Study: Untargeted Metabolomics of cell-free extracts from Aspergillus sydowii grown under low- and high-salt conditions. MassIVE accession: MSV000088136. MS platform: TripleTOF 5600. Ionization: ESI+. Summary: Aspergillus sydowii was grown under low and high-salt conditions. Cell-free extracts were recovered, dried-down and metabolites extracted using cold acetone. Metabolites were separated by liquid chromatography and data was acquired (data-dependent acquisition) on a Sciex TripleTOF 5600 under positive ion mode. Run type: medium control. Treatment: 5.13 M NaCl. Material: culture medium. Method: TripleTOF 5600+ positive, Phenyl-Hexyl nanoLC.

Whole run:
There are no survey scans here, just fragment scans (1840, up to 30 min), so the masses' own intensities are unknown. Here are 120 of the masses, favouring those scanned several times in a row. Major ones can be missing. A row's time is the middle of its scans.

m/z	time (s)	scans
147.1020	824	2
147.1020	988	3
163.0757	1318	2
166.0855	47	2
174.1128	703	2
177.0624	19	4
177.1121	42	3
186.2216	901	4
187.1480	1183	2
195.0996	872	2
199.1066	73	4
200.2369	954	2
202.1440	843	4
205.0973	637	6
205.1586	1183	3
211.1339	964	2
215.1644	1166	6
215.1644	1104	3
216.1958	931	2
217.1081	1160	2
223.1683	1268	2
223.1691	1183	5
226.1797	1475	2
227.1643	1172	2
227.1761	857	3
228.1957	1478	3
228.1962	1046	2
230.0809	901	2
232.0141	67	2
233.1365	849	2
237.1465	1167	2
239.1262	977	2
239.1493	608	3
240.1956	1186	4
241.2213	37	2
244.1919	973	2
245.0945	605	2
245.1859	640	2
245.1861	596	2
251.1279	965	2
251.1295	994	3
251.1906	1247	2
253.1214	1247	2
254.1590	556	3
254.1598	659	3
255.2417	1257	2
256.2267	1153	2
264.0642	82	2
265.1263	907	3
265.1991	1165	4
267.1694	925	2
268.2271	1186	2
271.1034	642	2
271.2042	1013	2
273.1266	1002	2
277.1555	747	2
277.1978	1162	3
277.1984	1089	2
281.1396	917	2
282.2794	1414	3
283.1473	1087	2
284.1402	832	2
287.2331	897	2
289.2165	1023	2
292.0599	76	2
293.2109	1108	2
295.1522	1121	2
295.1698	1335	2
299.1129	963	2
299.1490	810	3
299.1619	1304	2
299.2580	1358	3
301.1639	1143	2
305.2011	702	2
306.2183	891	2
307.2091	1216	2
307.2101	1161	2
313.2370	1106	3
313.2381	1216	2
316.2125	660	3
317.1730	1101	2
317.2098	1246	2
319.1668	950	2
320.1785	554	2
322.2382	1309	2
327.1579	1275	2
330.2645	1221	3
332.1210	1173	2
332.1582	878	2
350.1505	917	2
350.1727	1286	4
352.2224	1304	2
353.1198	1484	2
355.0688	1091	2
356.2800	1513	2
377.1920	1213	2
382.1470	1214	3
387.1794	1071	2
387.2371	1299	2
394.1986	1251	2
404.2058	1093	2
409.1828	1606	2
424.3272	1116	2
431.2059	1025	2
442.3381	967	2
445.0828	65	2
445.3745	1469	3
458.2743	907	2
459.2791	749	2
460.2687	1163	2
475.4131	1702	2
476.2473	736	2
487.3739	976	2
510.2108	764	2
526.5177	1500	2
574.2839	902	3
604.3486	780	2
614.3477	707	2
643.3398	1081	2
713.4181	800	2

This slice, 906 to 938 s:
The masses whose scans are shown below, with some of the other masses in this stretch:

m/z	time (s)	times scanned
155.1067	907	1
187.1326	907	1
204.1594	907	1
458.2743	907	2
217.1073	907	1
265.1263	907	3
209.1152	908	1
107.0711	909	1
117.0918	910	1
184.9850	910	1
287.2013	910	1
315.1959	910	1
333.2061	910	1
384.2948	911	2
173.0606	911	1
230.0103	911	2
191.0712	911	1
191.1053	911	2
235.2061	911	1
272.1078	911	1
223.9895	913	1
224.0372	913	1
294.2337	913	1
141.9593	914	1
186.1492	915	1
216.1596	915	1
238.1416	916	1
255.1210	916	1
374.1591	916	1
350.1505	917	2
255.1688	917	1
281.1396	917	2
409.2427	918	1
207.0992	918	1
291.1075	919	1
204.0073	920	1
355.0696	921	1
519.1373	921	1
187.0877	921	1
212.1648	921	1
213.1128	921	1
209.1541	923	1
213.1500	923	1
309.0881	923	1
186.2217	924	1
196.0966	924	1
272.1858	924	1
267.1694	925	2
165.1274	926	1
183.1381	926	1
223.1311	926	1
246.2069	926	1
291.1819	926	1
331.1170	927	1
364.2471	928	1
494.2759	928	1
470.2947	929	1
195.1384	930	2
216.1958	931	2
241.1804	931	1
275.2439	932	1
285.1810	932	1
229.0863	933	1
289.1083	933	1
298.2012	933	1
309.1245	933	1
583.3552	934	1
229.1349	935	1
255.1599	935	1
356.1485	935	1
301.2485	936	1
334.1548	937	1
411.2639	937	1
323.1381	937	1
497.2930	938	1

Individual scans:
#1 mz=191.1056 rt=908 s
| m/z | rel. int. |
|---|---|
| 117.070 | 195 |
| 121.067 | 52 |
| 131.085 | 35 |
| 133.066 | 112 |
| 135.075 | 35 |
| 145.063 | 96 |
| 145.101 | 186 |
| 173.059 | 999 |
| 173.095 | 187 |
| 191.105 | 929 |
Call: The ion is C10H16NaO2+. This ion alone may not settle the call.

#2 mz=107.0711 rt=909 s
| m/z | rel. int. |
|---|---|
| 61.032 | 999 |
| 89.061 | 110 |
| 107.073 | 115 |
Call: The ion is C4H11O3+. A better scan would help confirm this. Some main peaks are unassigned, so the spectrum may be mixed.

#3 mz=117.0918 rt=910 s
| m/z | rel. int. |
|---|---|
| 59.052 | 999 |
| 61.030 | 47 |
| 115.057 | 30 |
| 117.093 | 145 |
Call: Best ion formula, uncertain: C6H13O2+. A better scan would help confirm this. Some main peaks are unassigned, so the spectrum may be mixed.

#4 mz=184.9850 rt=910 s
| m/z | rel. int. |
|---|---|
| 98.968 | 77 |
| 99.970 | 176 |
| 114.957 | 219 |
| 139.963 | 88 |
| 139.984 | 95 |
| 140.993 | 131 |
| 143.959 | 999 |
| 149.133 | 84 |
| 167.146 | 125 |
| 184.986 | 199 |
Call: Reads as inorganic or metal-containing ion.

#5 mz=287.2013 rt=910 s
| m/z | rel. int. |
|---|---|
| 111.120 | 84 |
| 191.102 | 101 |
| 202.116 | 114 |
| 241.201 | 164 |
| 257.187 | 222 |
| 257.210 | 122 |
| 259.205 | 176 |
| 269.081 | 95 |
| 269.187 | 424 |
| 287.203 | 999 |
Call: Best ion formula, uncertain: C19H27O2+.

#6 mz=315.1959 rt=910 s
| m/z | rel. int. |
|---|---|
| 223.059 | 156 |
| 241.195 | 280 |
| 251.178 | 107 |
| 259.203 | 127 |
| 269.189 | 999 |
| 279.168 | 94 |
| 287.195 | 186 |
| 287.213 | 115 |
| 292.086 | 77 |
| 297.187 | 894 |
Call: Mass differences fit H2O to 297.187, CH2O2 to 269.189, C2H2O3 to 241.195. Formula candidates: C20H27O3+, score 0.90. Under C20H27O3+: assigned ions: 297.187 C20H25O2+, 269.189 C19H25O+, 251.178 C19H23+, 241.195 C18H25+. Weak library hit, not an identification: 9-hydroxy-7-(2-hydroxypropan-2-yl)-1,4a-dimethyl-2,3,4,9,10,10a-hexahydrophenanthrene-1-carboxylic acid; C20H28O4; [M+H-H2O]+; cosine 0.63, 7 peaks.

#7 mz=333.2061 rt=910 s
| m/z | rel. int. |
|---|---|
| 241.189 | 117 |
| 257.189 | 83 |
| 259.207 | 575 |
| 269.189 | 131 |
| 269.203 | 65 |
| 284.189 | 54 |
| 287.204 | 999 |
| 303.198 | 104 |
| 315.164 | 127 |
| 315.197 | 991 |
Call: C20H29O4+; most likely C20H28O4 as [M+H]+. No structure assigned.
Fragment ions:
257.189: C18H25O+ (loss of C2H4O3)
259.207: C18H27O+ (loss of C2H2O3)
269.189: C19H25O+ (loss of CH2O2 + H2O)
287.204: C19H27O2+ (loss of CH2O2)
303.198: C19H27O3+ (loss of CH2O)
315.197: C20H27O3+ (loss of H2O)

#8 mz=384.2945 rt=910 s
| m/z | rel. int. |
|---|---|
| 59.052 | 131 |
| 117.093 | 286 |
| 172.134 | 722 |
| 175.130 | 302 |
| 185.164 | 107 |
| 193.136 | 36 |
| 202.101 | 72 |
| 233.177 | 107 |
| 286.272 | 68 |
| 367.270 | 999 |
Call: Best ion formula, uncertain: C25H38NO2+.

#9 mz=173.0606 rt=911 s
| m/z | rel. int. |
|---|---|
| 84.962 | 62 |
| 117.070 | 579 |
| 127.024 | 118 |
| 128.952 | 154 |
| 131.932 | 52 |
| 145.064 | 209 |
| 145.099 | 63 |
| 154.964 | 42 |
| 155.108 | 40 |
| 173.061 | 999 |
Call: C11H9O2+; most likely C11H8O2 as [M+H]+. No structure assigned.
Fragment ions:
117.070: C9H9+ (loss of C2O2)
145.064: C10H9O+ (loss of CO)
173.061: C11H9O2+ precursor
Possible structures for C11H8O2 [M+H]+ (probability):
Menadione, CC1=CC(=O)c2ccccc2C1=O (0.50)
something else (0.50)

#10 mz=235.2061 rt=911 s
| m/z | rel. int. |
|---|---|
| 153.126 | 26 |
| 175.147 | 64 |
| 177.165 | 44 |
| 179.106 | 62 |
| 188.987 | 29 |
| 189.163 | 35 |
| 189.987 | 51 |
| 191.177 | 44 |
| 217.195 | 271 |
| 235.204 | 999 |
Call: Best ion formula, uncertain: C16H27O+.
Fragment ions:
175.147: C13H19+ (loss of C3H8O)
177.165: C13H21+ (loss of C3H6O)
189.163: C14H21+ (loss of C2H6O)
217.195: C16H25+ (loss of H2O)
235.204: C16H27O+ precursor

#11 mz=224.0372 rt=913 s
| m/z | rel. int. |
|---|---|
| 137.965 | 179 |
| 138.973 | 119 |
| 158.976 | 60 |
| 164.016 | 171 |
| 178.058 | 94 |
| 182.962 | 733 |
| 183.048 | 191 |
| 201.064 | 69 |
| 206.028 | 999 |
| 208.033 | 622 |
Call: C10H10NO3S+; most likely C10H9NO3S as [M+H]+. No structure assigned.

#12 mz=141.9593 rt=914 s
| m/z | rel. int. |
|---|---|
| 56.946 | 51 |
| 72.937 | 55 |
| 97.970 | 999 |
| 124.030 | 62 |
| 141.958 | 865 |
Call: Reads as inorganic or metal-containing ion.

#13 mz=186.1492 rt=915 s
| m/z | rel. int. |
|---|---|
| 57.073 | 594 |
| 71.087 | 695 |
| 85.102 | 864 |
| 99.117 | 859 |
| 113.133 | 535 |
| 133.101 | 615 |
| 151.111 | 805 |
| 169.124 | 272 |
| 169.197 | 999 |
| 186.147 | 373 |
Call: The ion is C10H20NO2+.
Fragment ions:
71.087: C5H11+
85.102: C6H13+
99.117: C7H15+ (loss of C3H5NO2)
113.133: C8H17+ (loss of C2H3NO2)
133.101: C10H13+ (loss of 2 H2O + NH3)
151.111: C10H15O+ (loss of H2O + NH3)
169.124: C10H17O2+ (loss of NH3)
186.147: C10H20NO2+ precursor

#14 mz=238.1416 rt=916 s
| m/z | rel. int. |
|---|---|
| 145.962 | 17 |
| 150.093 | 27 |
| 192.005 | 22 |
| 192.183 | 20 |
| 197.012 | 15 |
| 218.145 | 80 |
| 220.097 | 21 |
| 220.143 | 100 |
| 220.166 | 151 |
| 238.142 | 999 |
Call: The ion is C11H21NNaO3+. This ion alone may not settle the call.

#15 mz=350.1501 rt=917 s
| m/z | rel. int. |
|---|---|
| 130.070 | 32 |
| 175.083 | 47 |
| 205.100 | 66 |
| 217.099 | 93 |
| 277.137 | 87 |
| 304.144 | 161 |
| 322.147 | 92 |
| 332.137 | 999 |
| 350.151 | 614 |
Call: C20H20N3O3+; most likely C20H19N3O3 as [M+H]+. No structure assigned.
Fragment ions:
205.100: C16H13+
217.099: C12H13N2O2+
277.137: C18H17N2O+ (loss of C2H3NO2)
304.144: C19H18N3O+ (loss of CH2O2)
332.137: C20H18N3O2+ (loss of H2O)
350.151: C20H20N3O3+ precursor
Possible structures for C20H19N3O3 [M+H]+ (probability):
O=C1NC(Cc2ccccc2)C(=O)N2C1CC1(O)c3ccccc3NC21 (0.48)
O=C1NC(Cc2cn(O)c3ccccc23)C(=O)NC1Cc1ccccc1 (0.05)
something else (0.47)

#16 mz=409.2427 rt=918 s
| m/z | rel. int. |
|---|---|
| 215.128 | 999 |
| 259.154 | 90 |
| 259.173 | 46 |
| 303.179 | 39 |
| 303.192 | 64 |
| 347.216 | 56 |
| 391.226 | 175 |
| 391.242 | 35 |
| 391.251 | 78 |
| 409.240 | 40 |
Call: Best ion formula, uncertain: C19H37O9+. This ion alone may not settle the call.
Fragment ions:
215.128: C11H19O4+
259.154: C13H23O5+
409.240: C19H37O9+ precursor

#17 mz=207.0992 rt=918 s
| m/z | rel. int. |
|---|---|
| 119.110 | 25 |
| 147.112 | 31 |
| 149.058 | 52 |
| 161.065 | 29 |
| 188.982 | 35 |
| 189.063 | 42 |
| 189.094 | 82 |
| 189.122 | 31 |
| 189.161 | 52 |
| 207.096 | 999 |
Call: No confident formula. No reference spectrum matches.

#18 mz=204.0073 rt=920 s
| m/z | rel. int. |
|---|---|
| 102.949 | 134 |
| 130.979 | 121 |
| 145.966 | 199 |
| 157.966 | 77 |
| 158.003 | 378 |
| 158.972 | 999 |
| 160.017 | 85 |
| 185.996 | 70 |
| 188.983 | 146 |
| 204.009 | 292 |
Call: Reads as inorganic or metal-containing ion.

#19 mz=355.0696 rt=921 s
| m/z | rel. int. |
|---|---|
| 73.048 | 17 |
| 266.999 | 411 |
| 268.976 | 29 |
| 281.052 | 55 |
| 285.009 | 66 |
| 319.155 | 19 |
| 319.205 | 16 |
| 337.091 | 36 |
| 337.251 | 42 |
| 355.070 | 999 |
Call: Reads as siloxane background ion.

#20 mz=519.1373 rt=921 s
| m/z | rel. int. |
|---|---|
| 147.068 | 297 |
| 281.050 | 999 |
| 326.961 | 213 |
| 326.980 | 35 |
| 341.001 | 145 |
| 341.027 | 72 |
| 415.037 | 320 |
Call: Reads as siloxane background ion.

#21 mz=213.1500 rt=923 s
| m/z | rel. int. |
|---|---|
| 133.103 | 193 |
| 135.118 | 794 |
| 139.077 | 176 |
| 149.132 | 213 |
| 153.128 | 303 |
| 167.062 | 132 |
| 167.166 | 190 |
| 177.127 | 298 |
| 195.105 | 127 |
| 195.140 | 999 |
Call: Tentatively Dihydrojasmonic Acid, CCCCCC1C(=O)CCC1CC(=O)O (C12H20O3, [M+H]+).
Fragment ions:
135.118: C10H15+ (loss of C2H6O3)
139.077: C8H11O2+ (loss of C4H10O)
149.132: C11H17+ (loss of CH2O2 + H2O)
153.128: C10H17O+ (loss of C2H4O2)
177.127: C12H17O+ (loss of 2 H2O)
195.140: C12H19O2+ (loss of H2O)
Possible structures for C12H20O3 [M+H]+ (probability):
Dihydrojasmonic Acid, CCCCCC1C(=O)CCC1CC(=O)O (0.58)
5,9-dimethyl-10,11,13-trioxatricyclo[7.2.2.01,6]tridecane, CC1CCCC23COC(C)(CCC12)OO3 (0.03)
something else (0.39)

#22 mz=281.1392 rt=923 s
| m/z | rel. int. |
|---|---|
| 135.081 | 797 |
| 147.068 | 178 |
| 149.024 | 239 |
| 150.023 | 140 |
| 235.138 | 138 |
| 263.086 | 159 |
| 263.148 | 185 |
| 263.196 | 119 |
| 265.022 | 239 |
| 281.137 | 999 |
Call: Best ion formula, uncertain: C15H21O5+. A better scan would help confirm this.

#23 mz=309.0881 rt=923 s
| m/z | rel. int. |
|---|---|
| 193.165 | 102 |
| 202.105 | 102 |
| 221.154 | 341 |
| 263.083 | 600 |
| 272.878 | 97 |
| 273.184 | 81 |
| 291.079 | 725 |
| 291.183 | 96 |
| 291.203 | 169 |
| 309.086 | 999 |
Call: Best ion formula, uncertain: C17H13N2O4+.
Fragment ions:
263.083: C16H11N2O2+ (loss of CH2O2)
291.079: C17H11N2O3+ (loss of H2O)
309.086: C17H13N2O4+ precursor
Possible structures for C17H12N2O4 [M+H]+ (probability):
Flazin, O=C(O)c1cc2c([nH]c3ccccc32)c(-c2ccc(CO)o2)n1 (0.47)
Chaetominedione, O=c1[nH]c(O)c2cc3ccccc3nc2c1-c1ccc(CO)o1 (0.04)
something else (0.49)

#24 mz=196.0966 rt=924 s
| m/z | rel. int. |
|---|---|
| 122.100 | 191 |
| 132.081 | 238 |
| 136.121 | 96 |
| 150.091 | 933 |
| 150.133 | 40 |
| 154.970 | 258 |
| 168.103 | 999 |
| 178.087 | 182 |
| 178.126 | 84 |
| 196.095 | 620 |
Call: Mass differences fit H2O to 178.087, CO to 168.103, CH2O2 to 150.091, CH2O2 + H2O to 132.081. Formula candidates: C10H14NO3+, score 0.93. If right, neutral C10H13NO3, [M+H]+. Under C10H14NO3+: peaks explained: 178.087 C10H12NO2+, 168.103 C9H14NO2+, 150.091 C9H12NO+, 132.081 C9H10N+. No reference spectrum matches.

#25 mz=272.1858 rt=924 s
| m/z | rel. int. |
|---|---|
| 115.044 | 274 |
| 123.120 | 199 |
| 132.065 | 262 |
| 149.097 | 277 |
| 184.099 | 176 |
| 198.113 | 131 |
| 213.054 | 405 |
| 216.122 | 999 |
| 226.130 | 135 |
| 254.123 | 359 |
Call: Mass differences fit C4H8 to 216.122. Low-mass fragments fit 132.065 C5H10NO3+. No confident formula. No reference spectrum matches.

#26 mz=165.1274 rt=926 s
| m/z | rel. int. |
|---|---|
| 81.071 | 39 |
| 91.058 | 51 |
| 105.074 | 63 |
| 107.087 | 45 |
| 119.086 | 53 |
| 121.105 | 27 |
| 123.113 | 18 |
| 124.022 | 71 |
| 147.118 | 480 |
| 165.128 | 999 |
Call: Best ion formula, uncertain: C11H17O+. A better scan would help confirm this.
Fragment ions:
81.071: C6H9+ (loss of C5H8O)
107.087: C8H11+ (loss of C3H6O)
119.086: C9H11+ (loss of C2H6O)
147.118: C11H15+ (loss of H2O)
165.128: C11H17O+ precursor
Possible structures for C11H16O [M+H]+ (probability):
1-phenylpentan-1-ol, CCCCC(O)c1ccccc1 (0.15)
2-(cyclopenten-1-yl)-2-methylcyclopentan-1-one, CC1(C2=CCCC2)CCCC1=O (0.05)
3-ethenyl-2-prop-2-enylcyclohexan-1-one, C=CCC1C(=O)CCCC1C=C (0.03)
something else (0.77)

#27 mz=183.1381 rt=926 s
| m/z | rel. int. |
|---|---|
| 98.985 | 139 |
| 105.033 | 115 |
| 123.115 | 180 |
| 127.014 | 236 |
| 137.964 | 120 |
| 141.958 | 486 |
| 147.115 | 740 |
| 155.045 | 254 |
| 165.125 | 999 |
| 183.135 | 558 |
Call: C11H19O2+; most likely C11H18O2 as [M+H]+. No structure assigned.

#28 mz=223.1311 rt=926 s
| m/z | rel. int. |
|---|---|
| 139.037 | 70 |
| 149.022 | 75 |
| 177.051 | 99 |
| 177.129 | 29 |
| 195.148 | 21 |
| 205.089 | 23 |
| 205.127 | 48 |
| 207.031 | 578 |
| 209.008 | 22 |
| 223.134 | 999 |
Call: C13H19O3+; most likely C13H18O3 as [M+H]+. No structure assigned.

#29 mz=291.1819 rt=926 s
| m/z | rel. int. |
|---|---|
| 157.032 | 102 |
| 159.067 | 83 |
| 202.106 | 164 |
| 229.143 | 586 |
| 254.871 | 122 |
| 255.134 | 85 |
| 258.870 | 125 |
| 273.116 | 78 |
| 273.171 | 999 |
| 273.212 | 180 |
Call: Mass differences fit H2O to 273.171. Formula candidates: C14H27O6+, score 0.85. If right, neutral C14H26O6, [M+H]+. Under C14H27O6+: assigned ions: 273.171 C14H25O5+, 229.143 C12H21O4+, 159.067 C7H11O4+. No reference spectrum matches.

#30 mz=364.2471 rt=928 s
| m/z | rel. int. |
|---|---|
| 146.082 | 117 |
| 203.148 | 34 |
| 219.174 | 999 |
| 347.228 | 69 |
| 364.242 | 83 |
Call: Best ion formula, uncertain: C21H34NO4+.
Fragment ions:
146.082: C6H12NO3+
219.174: C15H23O+
Possible structures for C21H33NO4 [M+H]+ (probability):
COC(=O)C1CC(O)CN1Cc1cc(C(C)(C)C)c(O)c(C(C)(C)C)c1 (0.12)
something else (0.88)

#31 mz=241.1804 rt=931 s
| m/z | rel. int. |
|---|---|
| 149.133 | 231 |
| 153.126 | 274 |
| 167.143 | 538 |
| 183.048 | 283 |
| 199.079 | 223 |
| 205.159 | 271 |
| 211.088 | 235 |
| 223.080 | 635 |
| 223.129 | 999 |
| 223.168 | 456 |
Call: Mass differences fit H2O to 223.168, 2 H2O to 205.159. Low-mass fragments fit 149.133 C11H17+. No confident formula. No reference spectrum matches.

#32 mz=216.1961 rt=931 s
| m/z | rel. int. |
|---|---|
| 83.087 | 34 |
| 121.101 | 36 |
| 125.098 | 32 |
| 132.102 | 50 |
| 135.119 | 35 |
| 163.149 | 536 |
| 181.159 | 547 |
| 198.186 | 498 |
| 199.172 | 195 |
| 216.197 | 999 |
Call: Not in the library, but it fragments like 3-hydroxylauric acid (CCCCCCCCCC(O)CC(=O)O) offset by -0.9840 = +HN -O. Ion C12H26NO2+, neutral C12H25NO2. The link is tentative.
Fragment ions:
83.087: C6H11+
121.101: C9H13+
163.149: C12H19+ (loss of 2 H2O + NH3)
181.159: C12H21O+ (loss of H2O + NH3)
198.186: C12H24NO+ (loss of H2O)
199.172: C12H23O2+ (loss of NH3)
216.197: C12H26NO2+ precursor

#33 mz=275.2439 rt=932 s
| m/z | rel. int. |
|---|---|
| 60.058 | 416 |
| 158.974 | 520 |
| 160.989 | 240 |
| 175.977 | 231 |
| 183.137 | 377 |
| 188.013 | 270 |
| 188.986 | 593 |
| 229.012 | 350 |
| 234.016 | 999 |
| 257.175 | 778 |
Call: No confident formula. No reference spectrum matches.

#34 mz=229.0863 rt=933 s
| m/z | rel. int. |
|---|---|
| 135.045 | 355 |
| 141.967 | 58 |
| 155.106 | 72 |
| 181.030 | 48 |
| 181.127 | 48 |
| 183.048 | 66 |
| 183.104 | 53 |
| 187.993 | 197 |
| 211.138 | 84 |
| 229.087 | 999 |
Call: C14H13O3+; most likely C14H12O3 as [M+H]+. No structure assigned.

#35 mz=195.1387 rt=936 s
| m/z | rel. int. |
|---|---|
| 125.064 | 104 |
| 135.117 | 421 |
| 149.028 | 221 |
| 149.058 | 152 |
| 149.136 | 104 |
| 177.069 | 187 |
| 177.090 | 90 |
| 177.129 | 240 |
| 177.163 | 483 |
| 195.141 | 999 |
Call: Mass differences fit H2O to 177.129, C2H4O2 to 135.117. No confident formula. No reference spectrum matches.

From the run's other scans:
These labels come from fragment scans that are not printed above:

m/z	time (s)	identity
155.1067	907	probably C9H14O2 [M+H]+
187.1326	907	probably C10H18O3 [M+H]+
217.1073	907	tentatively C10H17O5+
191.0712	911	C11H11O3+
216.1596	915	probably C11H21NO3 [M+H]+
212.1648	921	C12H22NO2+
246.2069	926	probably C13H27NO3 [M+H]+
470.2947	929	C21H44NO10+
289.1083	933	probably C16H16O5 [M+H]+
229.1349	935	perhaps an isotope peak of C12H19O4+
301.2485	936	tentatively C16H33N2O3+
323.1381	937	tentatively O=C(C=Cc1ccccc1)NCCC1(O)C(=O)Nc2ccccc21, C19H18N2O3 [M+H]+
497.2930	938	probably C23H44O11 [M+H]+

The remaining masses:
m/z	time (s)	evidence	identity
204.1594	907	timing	probably [M+NH4]+ of the molecule that gives 187.1326 (C10H18O3)
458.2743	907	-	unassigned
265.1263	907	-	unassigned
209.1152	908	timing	probably [M+Na]+ of the molecule that gives 187.1326 (C10H18O3)
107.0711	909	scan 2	probably C4H11O3+ (the spectrum may be mixed)
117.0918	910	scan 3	tentatively C6H13O2+ (the spectrum may be mixed)
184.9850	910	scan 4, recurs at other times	probably an inorganic or metal-containing ion (perhaps background, or a peak's tail)
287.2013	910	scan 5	tentatively C19H27O2+
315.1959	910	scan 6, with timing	probably [M+H-H2O]+ of the molecule that gives 333.2061 (C20H28O4)
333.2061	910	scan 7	probably C20H28O4 [M+H]+
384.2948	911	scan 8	tentatively C25H38NO2+
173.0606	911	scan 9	probably C11H8O2 [M+H]+
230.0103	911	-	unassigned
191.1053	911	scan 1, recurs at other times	probably C10H16NaO2+ (perhaps background, or a peak's tail)
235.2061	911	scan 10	tentatively C16H27O+
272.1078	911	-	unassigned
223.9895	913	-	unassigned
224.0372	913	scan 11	probably C10H9NO3S [M+H]+
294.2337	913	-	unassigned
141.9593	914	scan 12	probably an inorganic or metal-containing ion
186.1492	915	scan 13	C10H20NO2+
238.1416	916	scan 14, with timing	probably [M+Na]+ of the molecule that gives 216.1596 (C11H21NO3)
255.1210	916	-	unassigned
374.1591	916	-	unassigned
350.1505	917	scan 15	probably C20H19N3O3 [M+H]+
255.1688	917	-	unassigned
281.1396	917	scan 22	tentatively C15H21O5+
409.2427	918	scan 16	tentatively C19H37O9+
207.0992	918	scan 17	unassigned
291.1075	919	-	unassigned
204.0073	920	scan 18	probably an inorganic or metal-containing ion
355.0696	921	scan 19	probably a siloxane background ion
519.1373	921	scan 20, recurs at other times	probably a siloxane background ion (perhaps background, or a peak's tail)
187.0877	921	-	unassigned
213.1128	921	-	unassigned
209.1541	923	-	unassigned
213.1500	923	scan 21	tentatively Dihydrojasmonic Acid, C12H20O3 [M+H]+
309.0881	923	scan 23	tentatively C17H13N2O4+
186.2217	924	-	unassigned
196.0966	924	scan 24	unassigned
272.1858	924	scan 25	unassigned
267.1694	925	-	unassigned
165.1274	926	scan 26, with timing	probably [M+H-H2O]+ of the molecule that gives 183.1381 (C11H18O2)
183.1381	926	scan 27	probably C11H18O2 [M+H]+
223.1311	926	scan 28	probably C13H18O3 [M+H]+
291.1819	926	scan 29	unassigned
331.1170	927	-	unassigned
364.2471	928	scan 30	tentatively C21H34NO4+
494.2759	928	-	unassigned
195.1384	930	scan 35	unassigned
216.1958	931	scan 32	C12H26NO2+
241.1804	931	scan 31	unassigned
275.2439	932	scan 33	unassigned
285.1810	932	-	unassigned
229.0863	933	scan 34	probably C14H12O3 [M+H]+
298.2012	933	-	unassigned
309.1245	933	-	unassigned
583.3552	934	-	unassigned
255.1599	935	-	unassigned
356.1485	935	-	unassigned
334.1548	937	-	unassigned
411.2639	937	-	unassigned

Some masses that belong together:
- At 907 s, 3 masses probably come from one molecule, C10H18O3: 187.1326 [M+H]+, 209.1152 [M+Na]+ and 204.1594 [M+NH4]+.
- At 910 s, 2 masses probably come from one molecule, C20H28O4: 333.2061 [M+H]+ and 315.1959 [M+H-H2O]+.
- At 915 s, 2 masses probably come from one molecule, C11H21NO3: 216.1596 [M+H]+ and 238.1416 [M+Na]+.
- At 926 s, 2 masses probably come from one molecule, C11H18O2: 183.1381 [M+H]+ and 165.1274 [M+H-H2O]+.